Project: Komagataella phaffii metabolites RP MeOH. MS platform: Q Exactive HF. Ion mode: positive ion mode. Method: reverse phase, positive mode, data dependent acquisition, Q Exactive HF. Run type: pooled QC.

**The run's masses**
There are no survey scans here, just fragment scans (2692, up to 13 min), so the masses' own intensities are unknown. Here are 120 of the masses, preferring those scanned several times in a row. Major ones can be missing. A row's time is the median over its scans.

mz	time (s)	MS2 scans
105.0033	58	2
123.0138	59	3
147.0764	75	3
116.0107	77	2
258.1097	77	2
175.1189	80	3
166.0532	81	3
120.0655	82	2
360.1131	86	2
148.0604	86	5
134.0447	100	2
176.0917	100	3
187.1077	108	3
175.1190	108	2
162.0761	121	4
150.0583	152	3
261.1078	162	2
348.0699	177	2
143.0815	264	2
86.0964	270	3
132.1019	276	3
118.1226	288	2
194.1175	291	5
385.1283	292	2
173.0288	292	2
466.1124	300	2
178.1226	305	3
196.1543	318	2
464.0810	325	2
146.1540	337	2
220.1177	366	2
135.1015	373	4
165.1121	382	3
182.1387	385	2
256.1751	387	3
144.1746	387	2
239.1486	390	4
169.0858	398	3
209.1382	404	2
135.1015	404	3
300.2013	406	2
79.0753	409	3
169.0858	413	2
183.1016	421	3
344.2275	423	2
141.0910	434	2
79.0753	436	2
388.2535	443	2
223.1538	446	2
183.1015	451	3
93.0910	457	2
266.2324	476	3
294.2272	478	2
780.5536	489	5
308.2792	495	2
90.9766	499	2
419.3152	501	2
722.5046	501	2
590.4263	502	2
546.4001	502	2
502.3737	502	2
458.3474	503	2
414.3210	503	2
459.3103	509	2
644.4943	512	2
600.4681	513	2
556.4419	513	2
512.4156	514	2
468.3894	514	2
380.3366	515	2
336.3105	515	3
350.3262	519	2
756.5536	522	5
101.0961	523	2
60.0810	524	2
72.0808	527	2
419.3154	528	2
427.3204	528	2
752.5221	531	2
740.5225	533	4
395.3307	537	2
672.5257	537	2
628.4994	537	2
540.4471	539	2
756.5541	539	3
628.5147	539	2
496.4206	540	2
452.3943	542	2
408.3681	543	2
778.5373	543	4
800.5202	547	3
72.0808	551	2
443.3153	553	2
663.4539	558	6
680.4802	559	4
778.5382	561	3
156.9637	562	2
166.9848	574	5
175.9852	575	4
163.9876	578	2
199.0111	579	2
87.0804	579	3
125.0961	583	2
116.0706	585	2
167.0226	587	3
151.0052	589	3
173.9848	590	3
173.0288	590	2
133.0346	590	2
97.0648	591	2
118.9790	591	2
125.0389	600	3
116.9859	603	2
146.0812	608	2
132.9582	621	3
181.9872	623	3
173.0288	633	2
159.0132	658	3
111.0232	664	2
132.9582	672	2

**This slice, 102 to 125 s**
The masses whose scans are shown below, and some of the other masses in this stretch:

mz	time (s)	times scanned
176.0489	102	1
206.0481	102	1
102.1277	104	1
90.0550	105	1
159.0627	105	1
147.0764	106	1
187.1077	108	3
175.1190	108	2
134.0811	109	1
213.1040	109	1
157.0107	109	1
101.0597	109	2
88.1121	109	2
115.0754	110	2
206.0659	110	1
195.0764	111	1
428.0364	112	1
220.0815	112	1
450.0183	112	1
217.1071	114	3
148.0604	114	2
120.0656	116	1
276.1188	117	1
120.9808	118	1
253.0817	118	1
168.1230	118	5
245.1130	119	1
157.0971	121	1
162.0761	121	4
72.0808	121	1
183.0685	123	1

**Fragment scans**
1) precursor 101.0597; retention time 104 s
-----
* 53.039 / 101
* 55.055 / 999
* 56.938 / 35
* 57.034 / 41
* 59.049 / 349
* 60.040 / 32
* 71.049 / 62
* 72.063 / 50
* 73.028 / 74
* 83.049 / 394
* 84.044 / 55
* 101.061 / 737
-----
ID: Composition C5H9O2+; not identified further. Class: Lactones. May be an in-source fragment.
Peaks: 53.039 C4H5+ (loss of CH4O2) | 55.055 C4H7+ (loss of CH2O2) | 57.034 C3H5O+ (loss of C2H4O) | 59.049 C3H7O+ (loss of C2H2O) | 71.049 C4H7O+ (loss of CH2O) | 73.028 C3H5O2+ (loss of C2H4) | 83.049 C5H7O+ (loss of H2O)

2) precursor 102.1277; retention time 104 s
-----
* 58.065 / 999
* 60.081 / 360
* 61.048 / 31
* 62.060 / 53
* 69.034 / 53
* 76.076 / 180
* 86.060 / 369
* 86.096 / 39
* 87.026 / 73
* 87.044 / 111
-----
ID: Composition C6H16N+; not identified further.
Peaks: 58.065 C3H8N+ (loss of C3H8) | 60.081 C3H10N+ (loss of C3H6)

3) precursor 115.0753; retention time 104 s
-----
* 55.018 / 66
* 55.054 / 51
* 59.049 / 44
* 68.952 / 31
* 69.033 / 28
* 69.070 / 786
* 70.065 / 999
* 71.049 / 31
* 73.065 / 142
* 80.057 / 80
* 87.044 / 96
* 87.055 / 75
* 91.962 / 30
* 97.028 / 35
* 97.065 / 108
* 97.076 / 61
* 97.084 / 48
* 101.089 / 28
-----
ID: Mass differences fit H2O to 97.065, C2H2O to 73.065, CH2O2 to 69.070. Fragments with one fitting formula: 97.065 C6H9O+, 87.055 C3H7N2O+, 87.044 C4H7O2+, 73.065 C4H9O+, 70.065 C4H8N+, 69.070 C5H9+, 55.054 C4H7+, 55.018 C3H3O+.

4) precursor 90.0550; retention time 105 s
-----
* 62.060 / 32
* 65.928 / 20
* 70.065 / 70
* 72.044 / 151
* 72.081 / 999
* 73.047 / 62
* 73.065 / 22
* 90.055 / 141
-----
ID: Composition C3H8NO2+; not identified further.

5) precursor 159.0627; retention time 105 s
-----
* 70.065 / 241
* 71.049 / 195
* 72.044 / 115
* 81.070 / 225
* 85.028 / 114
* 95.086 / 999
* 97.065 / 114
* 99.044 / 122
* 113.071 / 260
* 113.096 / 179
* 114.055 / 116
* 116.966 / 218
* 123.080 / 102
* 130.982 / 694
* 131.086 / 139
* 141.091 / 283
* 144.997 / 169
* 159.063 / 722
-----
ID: Fragments with one fitting formula: 114.055 C5H8NO2+, 113.071 C5H9N2O+, 85.028 C4H5O2+.

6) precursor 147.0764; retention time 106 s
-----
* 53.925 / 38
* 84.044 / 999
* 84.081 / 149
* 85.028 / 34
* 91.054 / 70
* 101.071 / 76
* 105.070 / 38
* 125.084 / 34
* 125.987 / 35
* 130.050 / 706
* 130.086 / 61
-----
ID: Level 2: Glutamine | C5H10N2O3 | [M+H]+ | NC(=O)CCC(N)C(=O)O. Belongs to Organic acids and derivatives > Carboxylic acids and derivatives.
Peaks: 84.044 C4H6NO+ (loss of CH5NO2) | 85.028 C4H5O2+ (loss of CH6N2O) | 101.071 C4H9N2O+ (loss of CH2O2) | 130.050 C5H8NO3+ (loss of NH3)

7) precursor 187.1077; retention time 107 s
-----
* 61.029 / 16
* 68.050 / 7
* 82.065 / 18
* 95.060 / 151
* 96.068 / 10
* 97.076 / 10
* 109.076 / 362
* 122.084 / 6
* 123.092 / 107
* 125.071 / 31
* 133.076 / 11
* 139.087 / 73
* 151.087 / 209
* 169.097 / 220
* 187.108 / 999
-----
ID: Ion C8H15N2O3+, likely [M+H]+ of C8H14N2O3; structure open. Class: Azoles.
Peaks: 61.029 C2H5O2+ | 82.065 C5H8N+ | 95.060 C5H7N2+ (loss of C3H8O3) | 109.076 C6H9N2+ (loss of C2H6O3) | 123.092 C7H11N2+ (loss of CH2O2 + H2O) | 125.071 C6H9N2O+ (loss of C2H6O2) | 139.087 C7H11N2O+ (loss of CH4O2) | 151.087 C8H11N2O+ (loss of 2 H2O) | 169.097 C8H13N2O2+ (loss of H2O) | 187.108 C8H15N2O3+ (precursor)

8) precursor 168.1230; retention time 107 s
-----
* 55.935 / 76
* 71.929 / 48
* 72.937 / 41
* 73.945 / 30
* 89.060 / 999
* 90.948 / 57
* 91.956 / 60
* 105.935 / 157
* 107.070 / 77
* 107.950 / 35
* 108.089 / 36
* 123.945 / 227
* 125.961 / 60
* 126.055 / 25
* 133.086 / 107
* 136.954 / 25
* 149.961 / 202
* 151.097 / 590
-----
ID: Ion C6H18NO4+, likely [M+NH4]+ of C6H14O4; structure open. Class: Organooxygen compounds.
Chance of each structure for C6H14O4 [M+NH4]+: Triethylene glycol, OCCOCCOCCO (0.50) | none of these (0.50)
Peaks: 89.060 C4H9O2+ | 107.070 C4H11O3+ (loss of C2H7NO) | 133.086 C6H13O3+ (loss of H2O + NH3) | 151.097 C6H15O4+ (loss of NH3)

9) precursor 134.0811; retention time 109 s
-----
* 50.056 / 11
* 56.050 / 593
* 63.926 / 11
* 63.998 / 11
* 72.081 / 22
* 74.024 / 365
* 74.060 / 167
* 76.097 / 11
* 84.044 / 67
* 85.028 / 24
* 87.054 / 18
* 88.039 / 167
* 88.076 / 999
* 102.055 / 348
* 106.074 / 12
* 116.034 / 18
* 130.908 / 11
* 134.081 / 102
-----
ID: [M+H]+ of C5H11NO3, probably 2-amino-4-methoxybutanoic acid, COCCC(N)C(=O)O. Class: Carboxylic acids and derivatives.
Chance of each structure for C5H11NO3 [M+H]+: 2-amino-4-methoxybutanoic acid, COCCC(N)C(=O)O (0.72) | O-methyl-threonine, COC(C)C(N)C(=O)O (0.05) | none of these (0.23)
Peaks: 56.050 C3H6N+ (loss of C2H6O3) | 74.024 C2H4NO2+ (loss of C3H8O) | 74.060 C3H8NO+ (loss of C2H4O2) | 84.044 C4H6NO+ | 88.039 C3H6NO2+ (loss of C2H6O) | 88.076 C4H10NO+ (loss of CH2O2) | 102.055 C4H8NO2+ (loss of CH4O) | 134.081 C5H12NO3+ (precursor)

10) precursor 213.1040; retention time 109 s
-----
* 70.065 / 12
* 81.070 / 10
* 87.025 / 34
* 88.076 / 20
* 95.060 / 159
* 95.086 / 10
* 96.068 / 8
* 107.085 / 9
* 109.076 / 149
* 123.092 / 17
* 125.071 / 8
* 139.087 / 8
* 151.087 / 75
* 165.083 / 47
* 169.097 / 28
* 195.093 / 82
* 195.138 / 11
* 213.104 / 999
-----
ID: Mass differences fit H2O to 195.093. Fragments with one fitting formula: 151.087 C8H11N2O+, 139.087 C7H11N2O+, 125.071 C6H9N2O+, 123.092 C7H11N2+, 109.076 C6H9N2+, 107.085 C8H11+, 95.086 C7H11+, 95.060 C5H7N2+, 88.076 C4H10NO+, 81.070 C6H9+, 70.065 C4H8N+.

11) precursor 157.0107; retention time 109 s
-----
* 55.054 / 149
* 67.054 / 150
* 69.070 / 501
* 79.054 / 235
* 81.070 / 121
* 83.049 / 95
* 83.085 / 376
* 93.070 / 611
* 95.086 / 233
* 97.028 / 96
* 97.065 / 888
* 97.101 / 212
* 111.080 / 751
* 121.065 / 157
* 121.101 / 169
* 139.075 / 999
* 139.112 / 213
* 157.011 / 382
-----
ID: Unknown.

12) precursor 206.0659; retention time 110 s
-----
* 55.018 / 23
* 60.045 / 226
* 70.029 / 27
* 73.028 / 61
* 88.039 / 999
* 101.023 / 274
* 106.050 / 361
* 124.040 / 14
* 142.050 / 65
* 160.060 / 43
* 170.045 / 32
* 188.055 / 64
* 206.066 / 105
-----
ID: Tentatively O-succinyl-serine, NC(COC(=O)CCC(=O)O)C(=O)O or a related isomer (C7H11NO6, [M+H]+).
Chance of each structure for C7H11NO6 [M+H]+: O-succinyl-serine, NC(COC(=O)CCC(=O)O)C(=O)O (0.44) | none of these (0.56)
Peaks: 60.045 C2H6NO+ | 73.028 C3H5O2+ | 88.039 C3H6NO2+ | 101.023 C4H5O3+ | 106.050 C3H8NO3+ | 142.050 C6H8NO3+ (loss of CH2O2 + H2O) | 160.060 C6H10NO4+ (loss of CH2O2) | 188.055 C7H10NO5+ (loss of H2O) | 206.066 C7H12NO6+ (precursor)

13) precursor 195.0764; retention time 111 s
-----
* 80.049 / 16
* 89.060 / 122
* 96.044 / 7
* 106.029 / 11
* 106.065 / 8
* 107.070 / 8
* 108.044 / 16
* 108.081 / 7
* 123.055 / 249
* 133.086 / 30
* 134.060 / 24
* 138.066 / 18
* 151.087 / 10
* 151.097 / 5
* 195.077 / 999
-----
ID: Ion C9H11N2O3+, likely [M]+ of C9H11N2O3; structure open.
Chance of each structure: CC(C(=O)O)[n+]1cccc(C(N)=O)c1 as [M]+ (in silico) (0.17) | 2-(pyridine-3-carbonylamino)propanoic acid, CC(NC(=O)c1cccnc1)C(=O)O as [M+H]+ (0.04) | none of these (0.79)
Peaks: 80.049 C5H6N+ | 106.029 C6H4NO+ (loss of C3H7NO2) | 108.044 C6H6NO+ (loss of C3H5NO2) | 123.055 C6H7N2O+ (loss of C3H4O2) | 134.060 C8H8NO+ (loss of CH3NO2) | 195.077 C9H11N2O3+ (precursor)

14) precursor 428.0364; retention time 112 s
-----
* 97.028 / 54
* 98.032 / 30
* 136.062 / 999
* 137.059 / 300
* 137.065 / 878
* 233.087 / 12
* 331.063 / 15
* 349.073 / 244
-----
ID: [M+H]+ of C10H15N5O10P2, probably Adenosine 5'-diphosphate, Nc1ncnc2c1ncn2C1OC(COP(=O)(O)OP(=O)(O)O)C(O)C1O. Class: Purine nucleotides. This ion alone may not settle the call.
Peaks: 97.028 C5H5O2+ | 136.062 C5H6N5+ protonated adenine

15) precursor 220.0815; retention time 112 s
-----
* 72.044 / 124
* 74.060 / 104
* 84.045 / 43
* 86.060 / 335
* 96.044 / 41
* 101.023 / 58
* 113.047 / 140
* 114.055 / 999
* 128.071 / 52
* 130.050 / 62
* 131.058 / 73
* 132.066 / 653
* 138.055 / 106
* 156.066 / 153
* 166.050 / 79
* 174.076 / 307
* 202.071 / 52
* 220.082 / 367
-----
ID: Ion C8H14NO6+, likely [M+H]+ of C8H13NO6; structure open.
Peaks: 72.044 C3H6NO+ | 74.060 C3H8NO+ | 84.045 C4H6NO+ | 86.060 C4H8NO+ | 96.044 C5H6NO+ | 101.023 C4H5O3+ | 114.055 C5H8NO2+ | 128.071 C6H10NO2+ (loss of C2H4O4) | 130.050 C5H8NO3+ (loss of C3H6O3) | 132.066 C5H10NO3+ (loss of C3H4O3) | 138.055 C7H8NO2+ | 156.066 C7H10NO3+ (loss of CH2O2 + H2O) | 166.050 C8H8NO3+ (loss of 3 H2O) | 174.076 C7H12NO4+ (loss of CH2O2) | 202.071 C8H12NO5+ (loss of H2O) | 220.082 C8H14NO6+ (precursor)

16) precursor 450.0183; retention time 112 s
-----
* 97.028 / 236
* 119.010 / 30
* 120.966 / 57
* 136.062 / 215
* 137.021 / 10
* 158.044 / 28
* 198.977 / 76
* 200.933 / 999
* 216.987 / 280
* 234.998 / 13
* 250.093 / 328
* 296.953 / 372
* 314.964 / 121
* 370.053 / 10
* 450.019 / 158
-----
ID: Elutes with scan 14, and together they fit one molecule, C10H15N5O10P2, as [M+H]+ there and [M+Na]+ here. Adenosine 5'-diphosphate, C10H15N5O10P2, [M+Na]+, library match (level 2). SMILES Nc1ncnc2c1ncn2C1OC(COP(=O)(O)OP(=O)(O)O)C(O)C1O.
Peaks: 97.028 C5H5O2+ | 119.010 C5H4NaO2+ | 136.062 C5H6N5+ protonated adenine | 198.977 C5H5NaO5P+ | 216.987 C5H7NaO6P+ | 370.053 C10H14N5NaO7P+ (loss of HPO3) | 450.019 C10H15N5NaO10P2+ (precursor)

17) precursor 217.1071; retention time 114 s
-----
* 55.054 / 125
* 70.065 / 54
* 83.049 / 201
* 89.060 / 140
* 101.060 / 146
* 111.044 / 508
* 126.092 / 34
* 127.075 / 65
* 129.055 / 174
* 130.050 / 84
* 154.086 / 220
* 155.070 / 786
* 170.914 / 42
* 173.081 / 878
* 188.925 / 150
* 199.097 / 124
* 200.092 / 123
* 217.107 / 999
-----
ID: Tentatively Lactone G (AA-DEG), O=C1CCCCC(=O)OCCOCCO1 or a related isomer (C10H16O5, [M+H]+).
Chance of each structure for C10H16O5 [M+H]+: Lactone G (AA-DEG), O=C1CCCCC(=O)OCCOCCO1 (0.39) | none of these (0.61)
Peaks: 55.054 C4H7+ | 83.049 C5H7O+ | 89.060 C4H9O2+ | 101.060 C5H9O2+ | 111.044 C6H7O2+ | 127.075 C7H11O2+ (loss of C3H6O3) | 129.055 C6H9O3+ (loss of C4H8O2) | 155.070 C8H11O3+ (loss of C2H6O2) | 173.081 C8H13O4+ (loss of C2H4O) | 199.097 C10H15O4+ (loss of H2O) | 217.107 C10H17O5+ (precursor)

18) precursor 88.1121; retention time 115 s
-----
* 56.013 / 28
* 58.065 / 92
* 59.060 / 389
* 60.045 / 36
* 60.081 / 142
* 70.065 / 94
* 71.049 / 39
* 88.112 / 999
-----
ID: Ion C5H14N+, likely [M+H]+ of C5H13N; structure open.

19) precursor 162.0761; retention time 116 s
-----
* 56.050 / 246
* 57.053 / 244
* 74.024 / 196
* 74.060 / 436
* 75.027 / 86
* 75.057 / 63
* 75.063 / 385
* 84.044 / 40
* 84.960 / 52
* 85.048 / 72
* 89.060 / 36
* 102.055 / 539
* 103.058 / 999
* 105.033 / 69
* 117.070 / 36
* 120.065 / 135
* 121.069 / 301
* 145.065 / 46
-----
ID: Ion C6H12NO4+, likely [M+H]+ of C6H11NO4; structure open. Some main peaks are unassigned, so the spectrum may be mixed.

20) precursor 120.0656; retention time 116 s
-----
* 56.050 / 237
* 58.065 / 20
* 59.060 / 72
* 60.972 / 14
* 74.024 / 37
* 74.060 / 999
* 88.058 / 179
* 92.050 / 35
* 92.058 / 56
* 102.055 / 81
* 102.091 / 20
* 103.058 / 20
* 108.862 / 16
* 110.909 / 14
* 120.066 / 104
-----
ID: Mass differences fit CH2O2 to 74.060, CH2O2 + H2O to 56.050. Formula candidates: C4H10NO3+, score 0.94. The first would be C4H9NO3 as [M+H]+. Under C4H10NO3+: assigned product ions: 102.055 C4H8NO2+, 74.060 C3H8NO+, 56.050 C3H6N+. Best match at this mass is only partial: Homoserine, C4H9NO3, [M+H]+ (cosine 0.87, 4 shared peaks).

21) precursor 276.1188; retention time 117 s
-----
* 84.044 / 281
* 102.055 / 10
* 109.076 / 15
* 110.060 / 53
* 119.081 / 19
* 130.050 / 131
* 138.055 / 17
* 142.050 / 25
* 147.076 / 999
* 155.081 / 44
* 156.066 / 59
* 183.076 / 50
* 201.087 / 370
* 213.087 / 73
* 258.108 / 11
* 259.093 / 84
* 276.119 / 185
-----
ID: Composition C10H18N3O6+; not identified further. Class: Carboxylic acids and derivatives.
Peaks: 84.044 C4H6NO+ | 110.060 C6H8NO+ | 130.050 C5H8NO3+ | 147.076 C5H11N2O3+ | 155.081 C7H11N2O2+ | 156.066 C7H10NO3+ | 183.076 C8H11N2O3+ (loss of C2H7NO3) | 201.087 C8H13N2O4+ (loss of C2H5NO2) | 213.087 C9H13N2O4+ (loss of CH5NO2) | 259.093 C10H15N2O6+ (loss of NH3) | 276.119 C10H18N3O6+ (precursor)

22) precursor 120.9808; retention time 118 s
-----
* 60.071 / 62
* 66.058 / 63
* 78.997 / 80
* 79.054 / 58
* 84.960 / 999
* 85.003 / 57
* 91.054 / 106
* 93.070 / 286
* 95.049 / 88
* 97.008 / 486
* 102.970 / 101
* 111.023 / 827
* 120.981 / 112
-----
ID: Mass differences fit H2O to 102.970, 2 H2O to 84.960.

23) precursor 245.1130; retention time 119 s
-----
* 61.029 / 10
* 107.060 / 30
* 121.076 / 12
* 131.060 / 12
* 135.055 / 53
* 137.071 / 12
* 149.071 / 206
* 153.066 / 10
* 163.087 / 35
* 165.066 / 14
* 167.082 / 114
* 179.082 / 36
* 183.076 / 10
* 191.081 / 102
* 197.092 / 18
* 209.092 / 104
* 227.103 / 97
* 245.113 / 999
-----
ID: Ion C10H17N2O5+, likely [M+H]+ of C10H16N2O5; structure open. Class: Diazines.
Chance of each structure for C10H16N2O5 [M+H]+: CC(=O)c1nc(C(O)C(O)C(O)CO)c(C)[nH]1 (0.05) | 1-[6-(2,3-dihydroxypropyl)pyrazin-2-yl]propane-1,2,3-triol, OCC(O)Cc1cncc(C(O)C(O)CO)n1 (0.05) | OCC(O)Cc1cnc(C(O)C(O)CO)cn1 (0.04) | OCC(O)C(O)C(O)C(O)Cc1cnccn1 (in silico) (0.04) | none of these (0.82)
Peaks: 61.029 C2H5O2+ | 107.060 C6H7N2+ | 121.076 C7H9N2+ | 131.060 C8H7N2+ | 135.055 C7H7N2O+ | 137.071 C7H9N2O+ | 149.071 C8H9N2O+ | 153.066 C7H9N2O2+ (loss of C3H8O3) | 163.087 C9H11N2O+ | 165.066 C8H9N2O2+ | 167.082 C8H11N2O2+ (loss of C2H6O3) | 179.082 C9H11N2O2+ | 183.076 C8H11N2O3+ (loss of C2H6O2) | 191.081 C10H11N2O2+ (loss of 3 H2O) | 197.092 C9H13N2O3+ (loss of CH4O2) | 209.092 C10H13N2O3+ (loss of 2 H2O) | 227.103 C10H15N2O4+ (loss of H2O) | 245.113 C10H17N2O5+ (precursor)

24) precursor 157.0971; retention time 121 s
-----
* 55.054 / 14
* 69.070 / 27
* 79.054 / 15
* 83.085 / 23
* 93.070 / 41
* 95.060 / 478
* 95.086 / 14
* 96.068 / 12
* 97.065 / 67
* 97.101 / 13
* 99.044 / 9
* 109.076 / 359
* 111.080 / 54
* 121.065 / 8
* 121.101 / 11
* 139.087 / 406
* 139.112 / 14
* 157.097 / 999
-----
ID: Ion C7H13N2O2+, likely [M+H]+ of C7H12N2O2; structure open.
Chance of each structure for C7H12N2O2 [M+H]+: Cn1cncc1CC(O)CO (in silico) (0.12) | Cc1[nH]cnc1CC(O)CO (in silico) (0.03) | Cn1cnc(CC(O)CO)c1 (in silico) (0.03) | none of these (0.82)
Peaks: 69.070 C5H9+ (loss of C2H4N2O2) | 83.085 C6H11+ (loss of CH2N2O2) | 95.060 C5H7N2+ (loss of C2H6O2) | 109.076 C6H9N2+ (loss of CH4O2) | 139.087 C7H11N2O+ (loss of H2O) | 157.097 C7H13N2O2+ (precursor)

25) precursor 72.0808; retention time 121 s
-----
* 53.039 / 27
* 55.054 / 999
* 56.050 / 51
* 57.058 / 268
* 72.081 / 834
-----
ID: Composition C4H10N+; not identified further.
Peaks: 55.054 C4H7+ (loss of NH3) | 56.050 C3H6N+ (loss of CH4) | 72.081 C4H10N+ (precursor)

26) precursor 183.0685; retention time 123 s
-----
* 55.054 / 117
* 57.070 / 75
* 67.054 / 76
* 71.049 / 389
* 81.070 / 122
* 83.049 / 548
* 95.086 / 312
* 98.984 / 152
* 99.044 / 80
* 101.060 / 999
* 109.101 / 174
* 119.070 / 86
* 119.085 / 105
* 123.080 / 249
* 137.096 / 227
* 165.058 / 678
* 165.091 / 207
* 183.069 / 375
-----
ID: Ion C6H15O4S+, likely [M+H]+ of C6H14O4S; structure open.
Peaks: 55.054 C4H7+ | 57.070 C4H9+ | 67.054 C5H7+ | 71.049 C4H7O+ | 81.070 C6H9+ | 83.049 C5H7O+ | 99.044 C5H7O2+ | 101.060 C5H9O2+ | 119.070 C5H11O3+ (loss of CH4OS) | 165.058 C6H13O3S+ (loss of H2O) | 183.069 C6H15O4S+ (precursor)

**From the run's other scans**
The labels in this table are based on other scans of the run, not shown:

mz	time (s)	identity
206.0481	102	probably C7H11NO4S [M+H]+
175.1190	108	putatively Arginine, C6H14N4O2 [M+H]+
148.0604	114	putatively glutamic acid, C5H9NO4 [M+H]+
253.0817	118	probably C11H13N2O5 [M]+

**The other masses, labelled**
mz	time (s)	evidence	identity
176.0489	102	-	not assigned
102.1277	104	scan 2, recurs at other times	C6H16N+ (perhaps background, or a peak's tail)
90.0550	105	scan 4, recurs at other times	probably C3H8NO2+ (perhaps background, or a peak's tail)
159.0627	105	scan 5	not assigned
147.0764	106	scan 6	putatively Glutamine, C5H10N2O3 [M+H]+
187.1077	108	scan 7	probably C8H14N2O3 [M+H]+
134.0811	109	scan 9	likely 2-amino-4-methoxybutanoic acid, C5H11NO3 [M+H]+
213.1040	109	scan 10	not assigned
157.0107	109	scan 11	not assigned
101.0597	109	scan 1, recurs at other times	C5H9O2+ (perhaps background, or a peak's tail)
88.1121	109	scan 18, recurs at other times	probably C5H13N [M+H]+ (perhaps background, or a peak's tail)
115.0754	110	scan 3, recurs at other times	not assigned (perhaps background, or a peak's tail)
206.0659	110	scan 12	tentatively O-succinyl-serine or an isomer, C7H11NO6 [M+H]+
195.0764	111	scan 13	probably C9H11N2O3 [M]+
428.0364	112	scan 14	likely Adenosine 5'-diphosphate, C10H15N5O10P2 [M+H]+
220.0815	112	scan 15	probably C8H13NO6 [M+H]+
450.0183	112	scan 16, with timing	probably [M+Na]+ of the molecule that gives 428.0364 (likely Adenosine 5'-diphosphate)
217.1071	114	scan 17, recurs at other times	tentatively Lactone G (AA-DEG) or an isomer, C10H16O5 [M+H]+, usually a lab contaminant (perhaps background, or a peak's tail)
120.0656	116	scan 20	not assigned
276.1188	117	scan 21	C10H18N3O6+
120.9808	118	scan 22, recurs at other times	not assigned (perhaps background, or a peak's tail)
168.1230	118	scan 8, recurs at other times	probably C6H14O4 [M+NH4]+ (perhaps background, or a peak's tail)
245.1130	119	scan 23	probably C10H16N2O5 [M+H]+
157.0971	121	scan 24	probably C7H12N2O2 [M+H]+
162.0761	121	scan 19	probably C6H11NO4 [M+H]+ (the spectrum may be mixed)
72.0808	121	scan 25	C4H10N+
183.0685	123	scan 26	probably C6H14O4S [M+H]+

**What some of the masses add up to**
- At 112 s, 2 masses probably come from one molecule, likely Adenosine 5'-diphosphate (C10H15N5O10P2): 428.0364 [M+H]+ and 450.0183 [M+Na]+.